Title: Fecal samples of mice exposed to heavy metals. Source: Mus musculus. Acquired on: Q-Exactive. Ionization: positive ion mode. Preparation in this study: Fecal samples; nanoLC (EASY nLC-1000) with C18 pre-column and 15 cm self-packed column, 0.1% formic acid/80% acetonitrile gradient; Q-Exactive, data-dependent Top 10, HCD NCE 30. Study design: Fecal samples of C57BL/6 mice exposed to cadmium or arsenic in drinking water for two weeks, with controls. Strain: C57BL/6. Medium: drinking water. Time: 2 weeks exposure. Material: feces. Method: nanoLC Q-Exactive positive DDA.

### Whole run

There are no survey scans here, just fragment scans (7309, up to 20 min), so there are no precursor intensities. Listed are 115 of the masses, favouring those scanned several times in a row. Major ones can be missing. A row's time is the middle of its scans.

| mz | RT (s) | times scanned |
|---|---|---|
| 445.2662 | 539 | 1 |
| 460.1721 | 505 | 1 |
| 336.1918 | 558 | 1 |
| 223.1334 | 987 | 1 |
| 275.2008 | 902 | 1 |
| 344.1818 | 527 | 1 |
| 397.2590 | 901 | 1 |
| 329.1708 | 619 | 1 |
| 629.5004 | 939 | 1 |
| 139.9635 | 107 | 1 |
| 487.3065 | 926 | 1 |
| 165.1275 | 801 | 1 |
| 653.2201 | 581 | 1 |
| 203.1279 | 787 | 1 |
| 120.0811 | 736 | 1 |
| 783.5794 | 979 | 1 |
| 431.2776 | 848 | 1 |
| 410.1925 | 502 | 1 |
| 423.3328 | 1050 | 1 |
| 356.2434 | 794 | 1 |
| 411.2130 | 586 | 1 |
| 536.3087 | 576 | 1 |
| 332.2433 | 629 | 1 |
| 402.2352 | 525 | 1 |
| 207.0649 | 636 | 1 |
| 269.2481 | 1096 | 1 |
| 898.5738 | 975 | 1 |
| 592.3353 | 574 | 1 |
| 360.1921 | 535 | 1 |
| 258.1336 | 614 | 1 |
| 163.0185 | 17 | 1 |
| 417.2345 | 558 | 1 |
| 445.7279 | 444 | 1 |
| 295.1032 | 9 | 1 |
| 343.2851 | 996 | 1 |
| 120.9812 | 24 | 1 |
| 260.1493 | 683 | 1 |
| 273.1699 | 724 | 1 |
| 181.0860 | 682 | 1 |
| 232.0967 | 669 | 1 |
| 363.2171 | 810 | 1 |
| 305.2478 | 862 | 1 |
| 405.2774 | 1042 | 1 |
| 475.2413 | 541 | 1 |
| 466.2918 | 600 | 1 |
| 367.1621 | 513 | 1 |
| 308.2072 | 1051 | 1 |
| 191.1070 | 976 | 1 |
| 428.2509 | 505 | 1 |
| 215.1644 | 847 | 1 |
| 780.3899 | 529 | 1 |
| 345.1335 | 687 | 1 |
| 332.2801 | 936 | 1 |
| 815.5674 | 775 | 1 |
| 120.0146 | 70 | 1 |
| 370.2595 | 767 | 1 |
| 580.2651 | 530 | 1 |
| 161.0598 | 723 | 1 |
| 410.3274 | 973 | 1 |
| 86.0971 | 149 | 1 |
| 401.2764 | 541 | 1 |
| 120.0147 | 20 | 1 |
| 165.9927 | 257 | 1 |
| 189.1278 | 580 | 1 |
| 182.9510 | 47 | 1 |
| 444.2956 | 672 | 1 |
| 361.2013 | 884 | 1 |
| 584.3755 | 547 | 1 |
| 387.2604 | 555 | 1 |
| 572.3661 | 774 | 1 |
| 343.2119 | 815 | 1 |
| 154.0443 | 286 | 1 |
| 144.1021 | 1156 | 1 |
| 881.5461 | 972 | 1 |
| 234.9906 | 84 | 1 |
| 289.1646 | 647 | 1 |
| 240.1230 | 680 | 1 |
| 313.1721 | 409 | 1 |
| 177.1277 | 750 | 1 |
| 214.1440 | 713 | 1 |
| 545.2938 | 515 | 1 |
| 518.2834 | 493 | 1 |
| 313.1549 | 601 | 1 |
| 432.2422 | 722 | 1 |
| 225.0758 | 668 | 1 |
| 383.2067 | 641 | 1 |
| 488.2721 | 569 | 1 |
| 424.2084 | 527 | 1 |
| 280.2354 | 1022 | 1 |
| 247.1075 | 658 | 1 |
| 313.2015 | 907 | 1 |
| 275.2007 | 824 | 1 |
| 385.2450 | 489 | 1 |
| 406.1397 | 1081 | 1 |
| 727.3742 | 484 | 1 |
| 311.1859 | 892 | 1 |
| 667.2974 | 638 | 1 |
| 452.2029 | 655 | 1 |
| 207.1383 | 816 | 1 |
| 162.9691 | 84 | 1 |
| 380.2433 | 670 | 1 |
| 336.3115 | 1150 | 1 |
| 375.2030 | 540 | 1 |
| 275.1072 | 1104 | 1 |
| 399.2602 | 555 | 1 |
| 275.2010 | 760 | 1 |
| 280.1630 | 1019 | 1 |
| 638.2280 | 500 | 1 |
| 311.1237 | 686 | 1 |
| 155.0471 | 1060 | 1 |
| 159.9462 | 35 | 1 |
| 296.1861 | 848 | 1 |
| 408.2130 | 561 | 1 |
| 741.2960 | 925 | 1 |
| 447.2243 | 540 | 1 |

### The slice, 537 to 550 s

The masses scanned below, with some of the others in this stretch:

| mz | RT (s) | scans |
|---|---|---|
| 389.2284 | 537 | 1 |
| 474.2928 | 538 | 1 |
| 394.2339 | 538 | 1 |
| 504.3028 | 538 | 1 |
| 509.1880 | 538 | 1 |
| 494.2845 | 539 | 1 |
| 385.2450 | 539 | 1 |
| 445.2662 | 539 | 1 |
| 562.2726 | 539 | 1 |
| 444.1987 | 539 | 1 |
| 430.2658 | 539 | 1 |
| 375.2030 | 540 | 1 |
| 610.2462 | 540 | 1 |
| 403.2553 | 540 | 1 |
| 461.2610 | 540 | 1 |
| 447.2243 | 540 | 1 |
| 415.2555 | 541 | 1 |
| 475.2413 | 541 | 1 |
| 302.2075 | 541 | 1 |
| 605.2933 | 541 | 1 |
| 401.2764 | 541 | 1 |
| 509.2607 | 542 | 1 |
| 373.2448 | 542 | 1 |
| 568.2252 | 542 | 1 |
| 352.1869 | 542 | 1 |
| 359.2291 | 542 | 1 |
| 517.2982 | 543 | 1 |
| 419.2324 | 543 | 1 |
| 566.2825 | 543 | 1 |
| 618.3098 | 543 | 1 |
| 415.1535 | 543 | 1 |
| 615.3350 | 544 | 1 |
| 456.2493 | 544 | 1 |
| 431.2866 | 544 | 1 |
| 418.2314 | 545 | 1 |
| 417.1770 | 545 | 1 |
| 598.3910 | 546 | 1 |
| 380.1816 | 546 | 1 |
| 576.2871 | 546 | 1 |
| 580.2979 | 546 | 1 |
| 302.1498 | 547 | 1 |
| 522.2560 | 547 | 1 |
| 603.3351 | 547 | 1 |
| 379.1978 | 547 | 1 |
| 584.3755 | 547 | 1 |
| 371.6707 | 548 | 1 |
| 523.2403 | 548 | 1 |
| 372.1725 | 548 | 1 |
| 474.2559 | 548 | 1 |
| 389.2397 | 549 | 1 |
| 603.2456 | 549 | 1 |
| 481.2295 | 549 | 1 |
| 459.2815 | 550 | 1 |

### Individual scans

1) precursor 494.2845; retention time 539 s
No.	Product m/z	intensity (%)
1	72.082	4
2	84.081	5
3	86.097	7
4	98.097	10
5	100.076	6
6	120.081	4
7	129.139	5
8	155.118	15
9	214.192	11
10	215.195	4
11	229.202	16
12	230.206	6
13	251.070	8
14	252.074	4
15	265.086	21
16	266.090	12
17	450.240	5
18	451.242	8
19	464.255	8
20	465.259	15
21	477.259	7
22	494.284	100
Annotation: Best ion formula, uncertain: C28H37N4O4+. What was isolated is the M+1 isotope of that ion. Confidence 0.73.

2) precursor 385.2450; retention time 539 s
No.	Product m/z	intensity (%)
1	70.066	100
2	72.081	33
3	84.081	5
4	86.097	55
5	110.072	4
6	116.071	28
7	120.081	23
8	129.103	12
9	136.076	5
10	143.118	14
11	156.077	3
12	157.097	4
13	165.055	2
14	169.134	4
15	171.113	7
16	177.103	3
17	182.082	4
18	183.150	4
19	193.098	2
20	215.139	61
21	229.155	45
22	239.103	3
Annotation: C18H33N4O5+; most likely C18H32N4O5 as [M+H]+. No structure assigned. Confidence 0.98. Class: Polypeptides.
Assigned peaks: m/z 70.066 C4H8N+; m/z 72.081 C4H10N+; m/z 84.081 C5H10N+; m/z 86.097 C5H12N+; m/z 116.071 C5H10NO2+; m/z 120.081 C8H10N+; m/z 129.103 C6H13N2O+; m/z 136.076 C8H10NO+; m/z 143.118 C7H15N2O+; m/z 157.097 C7H13N2O2+; m/z 171.113 C8H15N2O2+; m/z 182.082 C9H12NO3+; m/z 215.139 C10H19N2O3+; m/z 229.155 C11H21N2O3+

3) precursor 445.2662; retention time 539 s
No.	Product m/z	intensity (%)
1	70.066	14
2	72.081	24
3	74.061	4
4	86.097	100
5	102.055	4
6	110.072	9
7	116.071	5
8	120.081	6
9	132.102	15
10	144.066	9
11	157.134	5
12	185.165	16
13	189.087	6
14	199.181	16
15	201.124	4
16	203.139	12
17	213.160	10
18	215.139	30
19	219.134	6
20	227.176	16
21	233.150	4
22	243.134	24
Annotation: C20H37N4O7+; most likely C20H36N4O7 as [M+H]+. No structure assigned. Confidence 0.92.
Assigned peaks: m/z 70.066 C4H8N+; m/z 72.081 C4H10N+; m/z 86.097 C5H12N+; m/z 110.072 C5H8N3+; m/z 116.071 C5H10NO2+; m/z 120.081 C8H10N+; m/z 132.102 C6H14NO2+; m/z 144.066 C6H10NO3+; m/z 157.134 C8H17N2O+; m/z 185.165 C10H21N2O+; m/z 189.087 C7H13N2O4+; m/z 199.181 C11H23N2O+; m/z 203.139 C9H19N2O3+; m/z 213.160 C11H21N2O2+; m/z 215.139 C10H19N2O3+; m/z 219.134 C9H19N2O4+; m/z 227.176 C12H23N2O2+; m/z 243.134 C11H19N2O4+

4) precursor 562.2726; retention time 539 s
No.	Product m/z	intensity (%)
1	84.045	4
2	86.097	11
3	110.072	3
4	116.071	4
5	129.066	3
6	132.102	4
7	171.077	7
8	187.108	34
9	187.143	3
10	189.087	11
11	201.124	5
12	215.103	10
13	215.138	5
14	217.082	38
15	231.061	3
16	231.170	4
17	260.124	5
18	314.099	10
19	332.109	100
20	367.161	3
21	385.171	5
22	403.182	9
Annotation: C23H40N5O11+; most likely C23H39N5O11 as [M+H]+. No structure assigned. Confidence 0.97.
Assigned peaks: m/z 84.045 C4H6NO+; m/z 86.097 C5H12N+; m/z 171.077 C7H11N2O3+; m/z 187.108 C8H15N2O3+; m/z 189.087 C7H13N2O4+; m/z 201.124 C9H17N2O3+; m/z 215.103 C9H15N2O4+; m/z 260.124 C10H18N3O5+; m/z 314.099 C12H16N3O7+; m/z 332.109 C12H18N3O8+; m/z 385.171 C15H29O11+; m/z 403.182 C16H27N4O8+

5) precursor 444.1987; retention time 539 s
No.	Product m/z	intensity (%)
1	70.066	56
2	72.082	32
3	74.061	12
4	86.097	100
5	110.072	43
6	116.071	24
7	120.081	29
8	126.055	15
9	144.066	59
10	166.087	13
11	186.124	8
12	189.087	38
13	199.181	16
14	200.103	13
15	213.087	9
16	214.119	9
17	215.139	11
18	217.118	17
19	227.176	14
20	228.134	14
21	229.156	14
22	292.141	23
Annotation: Small ions: 144.066 C6H10NO3+, 120.081 C8H10N+, 116.071 C5H10NO2+, 110.072 C5H8N3+, 86.097 C5H12N+, 74.061 C3H8NO+, 72.082 C4H10N+, 70.066 C4H8N+. Often a marker: 120.081 (phenylalanine immonium), 110.072 (histidine immonium), 86.097 (leucine or isoleucine immonium); isomers are possible. Candidate ion formulas, none certain: C19H30N3O9+ 0.35. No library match.

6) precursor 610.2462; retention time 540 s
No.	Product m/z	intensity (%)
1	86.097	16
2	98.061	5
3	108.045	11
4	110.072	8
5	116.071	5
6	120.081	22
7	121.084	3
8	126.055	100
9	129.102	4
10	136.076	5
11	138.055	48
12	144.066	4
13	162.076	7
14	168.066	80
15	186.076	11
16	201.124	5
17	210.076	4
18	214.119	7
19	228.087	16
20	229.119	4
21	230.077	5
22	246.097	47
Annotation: C24H39N3O15, [M+H]+: (DAG)(NAM)-A or an isomer (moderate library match). CC(=O)NC1C(OC2C(CO)OC(O)C(NC(C)=O)C2OC(C)C(=O)NC(C)C(=O)O)OC(COC(C)=O)C(O)C1O. Class: Organic oxygen compounds.
Assigned peaks: m/z 86.097 C5H12N+; m/z 108.045 C6H6NO+; m/z 126.055 C6H8NO2+; m/z 138.055 C7H8NO2+; m/z 144.066 C6H10NO3+; m/z 168.066 C8H10NO3+; m/z 186.076 C8H12NO4+; m/z 228.087 C10H14NO5+; m/z 246.097 C10H16NO6+

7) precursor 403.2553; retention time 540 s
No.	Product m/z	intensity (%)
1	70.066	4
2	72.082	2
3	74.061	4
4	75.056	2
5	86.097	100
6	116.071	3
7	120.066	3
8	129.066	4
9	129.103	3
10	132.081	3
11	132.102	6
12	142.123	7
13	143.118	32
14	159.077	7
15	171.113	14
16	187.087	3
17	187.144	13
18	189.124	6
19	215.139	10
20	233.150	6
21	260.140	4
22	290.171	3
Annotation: C18H35N4O6+; most likely C18H34N4O6 as [M+H]+. No structure assigned. Confidence 0.95.
Assigned peaks: m/z 74.061 C3H8NO+; m/z 86.097 C5H12N+; m/z 132.102 C6H14NO2+; m/z 142.123 C8H16NO+; m/z 143.118 C7H15N2O+; m/z 159.077 C6H11N2O3+; m/z 171.113 C8H15N2O2+; m/z 187.144 C9H19N2O2+; m/z 189.124 C8H17N2O3+; m/z 215.139 C10H19N2O3+; m/z 233.150 C10H21N2O4+

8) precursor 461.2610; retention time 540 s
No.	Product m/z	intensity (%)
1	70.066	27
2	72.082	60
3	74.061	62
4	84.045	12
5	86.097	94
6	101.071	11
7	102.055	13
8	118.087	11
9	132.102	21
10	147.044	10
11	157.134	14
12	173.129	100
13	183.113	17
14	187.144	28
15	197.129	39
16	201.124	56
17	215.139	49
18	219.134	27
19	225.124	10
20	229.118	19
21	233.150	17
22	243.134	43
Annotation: C20H37N4O8+; most likely C20H36N4O8 as [M+H]+. No structure assigned. This scan alone may not settle the call. Confidence 0.79.
Assigned peaks: m/z 70.066 C4H8N+; m/z 72.082 C4H10N+; m/z 74.061 C3H8NO+; m/z 84.045 C4H6NO+; m/z 86.097 C5H12N+; m/z 101.071 C4H9N2O+; m/z 102.055 C4H8NO2+; m/z 118.087 C5H12NO2+; m/z 132.102 C6H14NO2+; m/z 147.044 C9H7O2+; m/z 157.134 C8H17N2O+; m/z 173.129 C8H17N2O2+; m/z 183.113 C9H15N2O2+; m/z 187.144 C9H19N2O2+; m/z 197.129 C10H17N2O2+; m/z 201.124 C9H17N2O3+; m/z 215.139 C10H19N2O3+; m/z 219.134 C9H19N2O4+; m/z 225.124 C11H17N2O3+; m/z 229.118 C10H17N2O4+; m/z 233.150 C10H21N2O4+; m/z 243.134 C11H19N2O4+

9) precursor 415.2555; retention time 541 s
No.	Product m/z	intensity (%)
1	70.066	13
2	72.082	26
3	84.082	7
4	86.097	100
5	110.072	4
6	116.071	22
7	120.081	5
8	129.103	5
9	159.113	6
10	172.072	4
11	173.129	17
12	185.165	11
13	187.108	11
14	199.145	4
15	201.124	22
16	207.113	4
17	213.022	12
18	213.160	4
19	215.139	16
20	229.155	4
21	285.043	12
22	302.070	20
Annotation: C19H35N4O6+; most likely C19H34N4O6 as [M+H]+. No structure assigned. Confidence 0.96.
Assigned peaks: m/z 70.066 C4H8N+; m/z 72.082 C4H10N+; m/z 84.082 C5H10N+; m/z 86.097 C5H12N+; m/z 110.072 C5H8N3+; m/z 116.071 C5H10NO2+; m/z 120.081 C8H10N+; m/z 129.103 C6H13N2O+; m/z 159.113 C7H15N2O2+; m/z 172.072 C6H10N3O3+; m/z 173.129 C8H17N2O2+; m/z 185.165 C10H21N2O+; m/z 187.108 C8H15N2O3+; m/z 201.124 C9H17N2O3+; m/z 213.160 C11H21N2O2+; m/z 215.139 C10H19N2O3+

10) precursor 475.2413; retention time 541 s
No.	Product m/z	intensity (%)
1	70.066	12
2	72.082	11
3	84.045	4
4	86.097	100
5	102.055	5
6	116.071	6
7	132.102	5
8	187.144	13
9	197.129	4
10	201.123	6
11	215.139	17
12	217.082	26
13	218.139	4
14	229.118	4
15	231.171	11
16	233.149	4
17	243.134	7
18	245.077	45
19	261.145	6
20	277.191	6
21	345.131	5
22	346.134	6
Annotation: C20H35N4O9+; most likely C20H34N4O9 as [M+H]+. No structure assigned. Confidence 0.97. Class: Polypeptides.
Assigned peaks: m/z 70.066 C4H8N+; m/z 72.082 C4H10N+; m/z 84.045 C4H6NO+; m/z 86.097 C5H12N+; m/z 102.055 C4H8NO2+; m/z 116.071 C5H10NO2+; m/z 132.102 C6H14NO2+; m/z 187.144 C9H19N2O2+; m/z 201.123 C9H17N2O3+; m/z 215.139 C10H19N2O3+; m/z 217.082 C8H13N2O5+; m/z 229.118 C10H17N2O4+; m/z 231.171 C11H23N2O3+; m/z 243.134 C11H19N2O4+; m/z 245.077 C9H13N2O6+; m/z 261.145 C11H21N2O5+; m/z 277.191 C16H25N2O2+; m/z 345.131 C14H21N2O8+

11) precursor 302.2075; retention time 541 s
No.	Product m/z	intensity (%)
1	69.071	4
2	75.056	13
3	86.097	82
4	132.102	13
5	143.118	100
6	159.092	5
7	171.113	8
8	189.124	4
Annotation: C14H28N3O4+; most likely C14H27N3O4 as [M+H]+. No structure assigned. Confidence 0.99.
Assigned peaks: m/z 75.056 C2H7N2O+; m/z 86.097 C5H12N+; m/z 132.102 C6H14NO2+; m/z 143.118 C7H15N2O+; m/z 159.092 C10H11N2+; m/z 171.113 C8H15N2O2+; m/z 189.124 C8H17N2O3+
Candidates for C14H27N3O4 [M+H]+, with the chance of each: Gly-Ile-Ile, CCC(C)C(NC(=O)C(NC(=O)CN)C(C)CC)C(=O)O, p=0.17; Gly-Leu-Ile, CCC(C)C(NC(=O)C(CC(C)C)NC(=O)CN)C(=O)O, p=0.05; Gly-Ile-Leu, CCC(C)C(NC(=O)CN)C(=O)NC(CC(C)C)C(=O)O, p=0.04; other, p=0.74

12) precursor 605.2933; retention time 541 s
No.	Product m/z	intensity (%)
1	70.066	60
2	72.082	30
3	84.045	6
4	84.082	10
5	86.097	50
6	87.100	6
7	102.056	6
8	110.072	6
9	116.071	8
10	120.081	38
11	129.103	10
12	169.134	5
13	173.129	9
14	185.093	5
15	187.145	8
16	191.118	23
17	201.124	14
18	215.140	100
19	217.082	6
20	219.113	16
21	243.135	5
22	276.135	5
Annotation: Small ions: 120.081 C8H10N+, 116.071 C5H10NO2+, 102.056 C4H8NO2+, 86.097 C5H12N+, 84.082 C5H10N+, 84.045 C4H6NO+, 72.082 C4H10N+, 70.066 C4H8N+. Often a marker: 120.081 (phenylalanine immonium), 86.097 (leucine or isoleucine immonium), 70.066 (proline immonium); isomers are possible. Candidate ion formulas, none certain: C27H45N2O13+ 0.24. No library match.

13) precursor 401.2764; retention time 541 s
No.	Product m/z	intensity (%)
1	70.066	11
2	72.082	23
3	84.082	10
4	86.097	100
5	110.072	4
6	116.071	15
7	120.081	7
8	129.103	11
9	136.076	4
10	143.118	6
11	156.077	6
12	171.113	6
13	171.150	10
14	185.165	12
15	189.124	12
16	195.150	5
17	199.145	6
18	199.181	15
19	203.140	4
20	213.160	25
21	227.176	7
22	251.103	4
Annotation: C19H37N4O5+; most likely C19H36N4O5 as [M+H]+. No structure assigned. Confidence 0.95.
Assigned peaks: m/z 70.066 C4H8N+; m/z 72.082 C4H10N+; m/z 84.082 C5H10N+; m/z 86.097 C5H12N+; m/z 110.072 C5H8N3+; m/z 116.071 C5H10NO2+; m/z 120.081 C8H10N+; m/z 129.103 C6H13N2O+; m/z 136.076 C8H10NO+; m/z 143.118 C7H15N2O+; m/z 156.077 C6H10N3O2+; m/z 171.113 C8H15N2O2+; m/z 171.150 C9H19N2O+; m/z 185.165 C10H21N2O+; m/z 189.124 C8H17N2O3+; m/z 195.150 C11H19N2O+; m/z 199.145 C10H19N2O2+; m/z 199.181 C11H23N2O+; m/z 213.160 C11H21N2O2+; m/z 227.176 C12H23N2O2+

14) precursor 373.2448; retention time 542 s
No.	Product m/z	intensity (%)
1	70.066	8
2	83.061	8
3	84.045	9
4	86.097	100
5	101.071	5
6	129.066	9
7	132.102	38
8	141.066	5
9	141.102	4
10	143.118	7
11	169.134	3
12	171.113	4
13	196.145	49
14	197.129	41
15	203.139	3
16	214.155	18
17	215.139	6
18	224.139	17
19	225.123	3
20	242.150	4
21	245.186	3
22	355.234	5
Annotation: C17H33N4O5+; most likely C17H32N4O5 as [M+H]+. No structure assigned. Confidence 0.98.
Assigned peaks: m/z 70.066 C4H8N+; m/z 83.061 C4H7N2+; m/z 84.045 C4H6NO+; m/z 86.097 C5H12N+; m/z 101.071 C4H9N2O+; m/z 129.066 C5H9N2O2+; m/z 132.102 C6H14NO2+; m/z 141.066 C6H9N2O2+; m/z 143.118 C7H15N2O+; m/z 196.145 C10H18N3O+; m/z 197.129 C10H17N2O2+; m/z 214.155 C10H20N3O2+; m/z 215.139 C10H19N2O3+; m/z 224.139 C11H18N3O2+; m/z 242.150 C11H20N3O3+; m/z 355.234 C17H31N4O4+ (loss of H2O)
Candidates for C17H32N4O5 [M+H]+, with the chance of each: Gln-Ile-Leu, CCC(C)C(NC(=O)C(N)CCC(N)=O)C(=O)NC(CC(C)C)C(=O)O, p=0.08; Gln-Leu-Ile, CCC(C)C(NC(=O)C(CC(C)C)NC(=O)C(N)CCC(N)=O)C(=O)O, p=0.05; Gln-Leu-Leu, CC(C)CC(NC(=O)C(CC(C)C)NC(=O)C(N)CCC(N)=O)C(=O)O, p=0.05; other, p=0.82

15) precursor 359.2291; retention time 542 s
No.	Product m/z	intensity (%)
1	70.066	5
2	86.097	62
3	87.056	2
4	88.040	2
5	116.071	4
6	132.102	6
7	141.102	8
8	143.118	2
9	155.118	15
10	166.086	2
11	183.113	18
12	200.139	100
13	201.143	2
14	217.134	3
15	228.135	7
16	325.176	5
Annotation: Tentatively Asn-Leu-Ile, CCC(C)C(NC(=O)C(CC(C)C)NC(=O)C(N)CC(N)=O)C(=O)O or a related isomer (C16H30N4O5, [M+H]+). Confidence 0.52. Class: Polypeptides.
Assigned peaks: m/z 70.066 C4H8N+; m/z 86.097 C5H12N+; m/z 116.071 C5H10NO2+; m/z 132.102 C6H14NO2+; m/z 141.102 C7H13N2O+; m/z 155.118 C8H15N2O+; m/z 183.113 C9H15N2O2+; m/z 200.139 C9H18N3O2+; m/z 228.135 C10H18N3O3+

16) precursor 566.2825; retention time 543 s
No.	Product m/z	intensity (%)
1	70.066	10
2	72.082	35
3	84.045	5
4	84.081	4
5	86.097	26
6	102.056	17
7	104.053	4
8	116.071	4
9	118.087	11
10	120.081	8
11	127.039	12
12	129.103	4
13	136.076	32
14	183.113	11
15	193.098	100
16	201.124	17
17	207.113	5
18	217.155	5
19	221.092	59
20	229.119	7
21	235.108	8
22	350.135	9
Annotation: C26H40N5O9+; most likely C26H39N5O9 as [M+H]+. No structure assigned. Confidence 0.95.
Assigned peaks: m/z 70.066 C4H8N+; m/z 72.082 C4H10N+; m/z 84.045 C4H6NO+; m/z 86.097 C5H12N+; m/z 102.056 C4H8NO2+; m/z 118.087 C5H12NO2+; m/z 120.081 C8H10N+; m/z 127.039 C6H7O3+; m/z 129.103 C6H13N2O+; m/z 136.076 C8H10NO+; m/z 183.113 C9H15N2O2+; m/z 193.098 C10H13N2O2+; m/z 201.124 C9H17N2O3+; m/z 207.113 C11H15N2O2+; m/z 217.155 C10H21N2O3+; m/z 221.092 C11H13N2O3+; m/z 229.119 C10H17N2O4+; m/z 235.108 C12H15N2O3+; m/z 350.135 C16H20N3O6+
Candidates for C26H39N5O9 [M+H]+, with the chance of each: CC(C)C(NC(=O)C(NC(=O)C(CCC(=O)O)NC(=O)C(Cc1ccc(O)cc1)NC(=O)CN)C(C)C)C(=O)O (in silico), p=0.13; other, p=0.87

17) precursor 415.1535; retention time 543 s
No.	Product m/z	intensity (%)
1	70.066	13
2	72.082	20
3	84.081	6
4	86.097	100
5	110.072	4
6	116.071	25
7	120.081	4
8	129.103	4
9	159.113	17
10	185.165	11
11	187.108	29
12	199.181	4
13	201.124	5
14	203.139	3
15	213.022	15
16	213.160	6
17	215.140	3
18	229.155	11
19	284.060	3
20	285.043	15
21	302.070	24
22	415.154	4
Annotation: C18H27N2O7S+; most likely C18H26N2O7S as [M+H]+. No structure assigned. Confidence 0.81. Class: Carboxylic acids and derivatives.
Assigned peaks: m/z 70.066 C4H8N+; m/z 72.082 C4H10N+; m/z 84.081 C5H10N+; m/z 86.097 C5H12N+; m/z 116.071 C5H10NO2+; m/z 159.113 C7H15N2O2+; m/z 185.165 C10H21N2O+; m/z 187.108 C8H15N2O3+; m/z 201.124 C9H17N2O3+; m/z 213.022 C9H9O4S+; m/z 213.160 C11H21N2O2+; m/z 229.155 C11H21N2O3+; m/z 285.043 C12H13O6S+; m/z 302.070 C12H16NO6S+; m/z 415.154 C18H27N2O7S+ (precursor)

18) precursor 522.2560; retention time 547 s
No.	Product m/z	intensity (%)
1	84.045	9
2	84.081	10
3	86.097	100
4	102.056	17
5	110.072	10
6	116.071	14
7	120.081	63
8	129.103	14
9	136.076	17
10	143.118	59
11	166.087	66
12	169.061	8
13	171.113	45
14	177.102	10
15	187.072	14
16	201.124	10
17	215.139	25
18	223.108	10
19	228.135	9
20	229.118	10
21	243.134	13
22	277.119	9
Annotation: Best ion formula, uncertain: C24H36N5O8+. Confidence 0.58.
Assigned peaks: m/z 84.045 C4H6NO+; m/z 84.081 C5H10N+; m/z 86.097 C5H12N+; m/z 102.056 C4H8NO2+; m/z 110.072 C5H8N3+; m/z 116.071 C5H10NO2+; m/z 120.081 C8H10N+; m/z 129.103 C6H13N2O+; m/z 136.076 C8H10NO+; m/z 143.118 C7H15N2O+; m/z 166.087 C9H12NO2+; m/z 169.061 C7H9N2O3+; m/z 171.113 C8H15N2O2+; m/z 177.102 C10H13N2O+; m/z 187.072 C7H11N2O4+; m/z 201.124 C9H17N2O3+; m/z 215.139 C10H19N2O3+; m/z 223.108 C11H15N2O3+; m/z 228.135 C10H18N3O3+; m/z 243.134 C11H19N2O4+; m/z 277.119 C14H17N2O4+

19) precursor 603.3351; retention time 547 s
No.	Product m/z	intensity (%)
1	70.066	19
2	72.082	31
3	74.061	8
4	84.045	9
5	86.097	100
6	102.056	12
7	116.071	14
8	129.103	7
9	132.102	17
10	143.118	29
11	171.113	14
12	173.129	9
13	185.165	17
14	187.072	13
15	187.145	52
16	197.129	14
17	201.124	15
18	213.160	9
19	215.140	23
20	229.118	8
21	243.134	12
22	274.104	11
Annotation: Best ion formula, uncertain: C26H47N6O10+. Another ion of the same compound would help confirm this. Confidence 0.67.
Assigned peaks: m/z 70.066 C4H8N+; m/z 72.082 C4H10N+; m/z 74.061 C3H8NO+; m/z 84.045 C4H6NO+; m/z 86.097 C5H12N+; m/z 102.056 C4H8NO2+; m/z 116.071 C5H10NO2+; m/z 129.103 C6H13N2O+; m/z 132.102 C6H14NO2+; m/z 143.118 C7H15N2O+; m/z 171.113 C8H15N2O2+; m/z 173.129 C8H17N2O2+; m/z 185.165 C10H21N2O+; m/z 187.072 C7H11N2O4+; m/z 187.145 C9H19N2O2+; m/z 197.129 C10H17N2O2+; m/z 201.124 C9H17N2O3+; m/z 213.160 C11H21N2O2+; m/z 215.140 C10H19N2O3+; m/z 229.118 C10H17N2O4+; m/z 243.134 C11H19N2O4+; m/z 274.104 C10H16N3O6+

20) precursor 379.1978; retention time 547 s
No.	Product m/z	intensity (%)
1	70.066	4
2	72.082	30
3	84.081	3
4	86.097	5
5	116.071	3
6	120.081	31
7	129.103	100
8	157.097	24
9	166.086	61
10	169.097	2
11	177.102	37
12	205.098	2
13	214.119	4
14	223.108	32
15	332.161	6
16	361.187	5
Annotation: C18H27N4O5+; most likely C18H26N4O5 as [M+H]+. No structure assigned. Confidence 0.99. Class: Polypeptides.
Assigned peaks: m/z 72.082 C4H10N+; m/z 86.097 C5H12N+; m/z 120.081 C8H10N+; m/z 129.103 C6H13N2O+; m/z 157.097 C7H13N2O2+; m/z 166.086 C9H12NO2+; m/z 177.102 C10H13N2O+; m/z 223.108 C11H15N2O3+; m/z 332.161 C17H22N3O4+ (loss of CH5NO); m/z 361.187 C18H25N4O4+ (loss of H2O)
Candidates for C18H26N4O5 [M+H]+, with the chance of each: CC(C)C(NC(=O)CN)C(=O)NCC(=O)NC(Cc1ccccc1)C(=O)O (in silico), p=0.21; other, p=0.79

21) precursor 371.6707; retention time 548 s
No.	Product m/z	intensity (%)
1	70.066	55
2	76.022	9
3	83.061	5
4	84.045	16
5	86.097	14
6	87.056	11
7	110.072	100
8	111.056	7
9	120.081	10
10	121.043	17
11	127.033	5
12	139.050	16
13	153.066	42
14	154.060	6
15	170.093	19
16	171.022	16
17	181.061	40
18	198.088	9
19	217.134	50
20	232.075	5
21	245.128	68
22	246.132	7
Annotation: Small ions: 170.093 C7H12N3O2+, 139.050 C6H7N2O2+, 120.081 C8H10N+, 111.056 C5H7N2O+, 110.072 C5H8N3+, 87.056 C3H7N2O+, 86.097 C5H12N+, 84.045 C4H6NO+, 83.061 C4H7N2+, 70.066 C4H8N+. Often a marker: 110.072 (histidine immonium), 84.045 (glutamate or glutamine fragment), 70.066 (proline immonium); isomers are possible. No confident formula. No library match.

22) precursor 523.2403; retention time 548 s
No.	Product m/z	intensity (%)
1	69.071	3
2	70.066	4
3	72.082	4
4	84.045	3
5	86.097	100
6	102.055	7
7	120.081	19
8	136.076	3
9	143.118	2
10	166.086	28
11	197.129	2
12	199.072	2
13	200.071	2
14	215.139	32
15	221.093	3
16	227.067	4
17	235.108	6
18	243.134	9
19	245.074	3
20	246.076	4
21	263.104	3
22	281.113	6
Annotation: Composition C24H35N4O9+; not identified further. Confidence 0.99.
Assigned peaks: m/z 72.082 C4H10N+; m/z 86.097 C5H12N+; m/z 102.055 C4H8NO2+; m/z 120.081 C8H10N+; m/z 166.086 C9H12NO2+; m/z 215.139 C10H19N2O3+; m/z 227.067 C9H11N2O5+; m/z 235.108 C12H15N2O3+; m/z 243.134 C11H19N2O4+; m/z 246.076 C13H12NO4+; m/z 281.113 C13H17N2O5+

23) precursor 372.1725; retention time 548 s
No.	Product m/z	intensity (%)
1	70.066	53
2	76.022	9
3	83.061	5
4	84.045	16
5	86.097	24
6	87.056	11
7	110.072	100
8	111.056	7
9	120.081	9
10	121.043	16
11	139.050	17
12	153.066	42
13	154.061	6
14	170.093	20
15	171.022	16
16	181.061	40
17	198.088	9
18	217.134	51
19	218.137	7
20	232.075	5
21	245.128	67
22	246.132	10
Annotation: Small ions: 170.093 C7H12N3O2+, 154.061 C6H8N3O2+, 139.050 C6H7N2O2+, 120.081 C8H10N+, 111.056 C5H7N2O+, 110.072 C5H8N3+, 87.056 C3H7N2O+, 86.097 C5H12N+, 84.045 C4H6NO+, 83.061 C4H7N2+, 70.066 C4H8N+. Often a marker: 110.072 (histidine immonium), 86.097 (leucine or isoleucine immonium), 84.045 (glutamate or glutamine fragment); isomers are possible. No confident formula. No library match.

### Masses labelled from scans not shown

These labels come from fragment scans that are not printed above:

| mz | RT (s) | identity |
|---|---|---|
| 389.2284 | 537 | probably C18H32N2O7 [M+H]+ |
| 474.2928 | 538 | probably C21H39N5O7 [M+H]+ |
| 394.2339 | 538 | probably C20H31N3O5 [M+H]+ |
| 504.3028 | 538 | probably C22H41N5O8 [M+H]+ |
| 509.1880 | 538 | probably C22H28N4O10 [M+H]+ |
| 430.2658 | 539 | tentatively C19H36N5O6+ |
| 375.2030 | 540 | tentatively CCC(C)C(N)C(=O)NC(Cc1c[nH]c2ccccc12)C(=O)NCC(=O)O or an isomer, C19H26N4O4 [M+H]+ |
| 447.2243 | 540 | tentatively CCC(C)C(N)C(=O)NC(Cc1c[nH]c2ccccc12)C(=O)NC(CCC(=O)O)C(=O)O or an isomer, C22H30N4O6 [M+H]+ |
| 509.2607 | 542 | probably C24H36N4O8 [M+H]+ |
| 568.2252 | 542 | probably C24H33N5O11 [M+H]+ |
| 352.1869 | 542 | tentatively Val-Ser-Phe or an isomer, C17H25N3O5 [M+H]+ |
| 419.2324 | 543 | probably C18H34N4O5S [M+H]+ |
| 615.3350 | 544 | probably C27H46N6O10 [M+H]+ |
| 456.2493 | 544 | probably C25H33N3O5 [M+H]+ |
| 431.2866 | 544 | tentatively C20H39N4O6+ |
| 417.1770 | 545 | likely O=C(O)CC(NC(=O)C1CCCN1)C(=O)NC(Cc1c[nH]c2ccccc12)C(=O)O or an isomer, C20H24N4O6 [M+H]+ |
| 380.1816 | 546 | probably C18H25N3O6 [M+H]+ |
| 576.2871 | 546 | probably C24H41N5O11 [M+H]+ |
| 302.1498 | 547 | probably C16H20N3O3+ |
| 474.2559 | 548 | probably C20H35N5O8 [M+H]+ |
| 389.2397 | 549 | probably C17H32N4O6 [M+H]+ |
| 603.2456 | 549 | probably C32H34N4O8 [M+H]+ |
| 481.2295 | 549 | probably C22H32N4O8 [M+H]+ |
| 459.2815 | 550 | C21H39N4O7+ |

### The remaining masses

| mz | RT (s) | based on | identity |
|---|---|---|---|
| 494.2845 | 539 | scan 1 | perhaps an isotope peak of C28H37N4O4+ |
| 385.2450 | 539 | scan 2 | probably C18H32N4O5 [M+H]+ |
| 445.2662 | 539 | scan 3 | probably C20H36N4O7 [M+H]+ |
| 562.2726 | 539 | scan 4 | probably C23H39N5O11 [M+H]+ |
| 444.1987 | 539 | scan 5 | no label |
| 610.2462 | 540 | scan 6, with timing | tentatively (DAG)(NAM)-A or an isomer, C24H39N3O15 [M+H]+, though it may just be [M+2Na-H]+ of the molecule that gives 566.2825 (C26H39N5O9) |
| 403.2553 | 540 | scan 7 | probably C18H34N4O6 [M+H]+ |
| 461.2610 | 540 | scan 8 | probably C20H36N4O8 [M+H]+ |
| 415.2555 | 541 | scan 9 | probably C19H34N4O6 [M+H]+ |
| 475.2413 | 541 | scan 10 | probably C20H34N4O9 [M+H]+ |
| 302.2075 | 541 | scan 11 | probably C14H27N3O4 [M+H]+ |
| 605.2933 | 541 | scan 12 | no label |
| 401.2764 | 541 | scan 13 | probably C19H36N4O5 [M+H]+ |
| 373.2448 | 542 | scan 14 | probably C17H32N4O5 [M+H]+ |
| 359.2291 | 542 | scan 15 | tentatively Asn-Leu-Ile or an isomer, C16H30N4O5 [M+H]+ |
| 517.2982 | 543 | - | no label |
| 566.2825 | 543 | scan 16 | probably C26H39N5O9 [M+H]+ |
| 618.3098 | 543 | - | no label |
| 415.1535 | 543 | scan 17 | probably C18H26N2O7S [M+H]+ |
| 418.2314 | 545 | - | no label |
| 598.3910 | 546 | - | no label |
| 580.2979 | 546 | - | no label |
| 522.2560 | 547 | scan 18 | tentatively C24H36N5O8+ |
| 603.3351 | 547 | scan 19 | tentatively C26H47N6O10+ |
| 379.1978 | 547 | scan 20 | probably C18H26N4O5 [M+H]+ |
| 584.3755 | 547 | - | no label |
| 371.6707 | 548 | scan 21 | no label |
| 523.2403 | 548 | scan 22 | C24H35N4O9+ |
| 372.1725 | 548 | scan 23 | no label |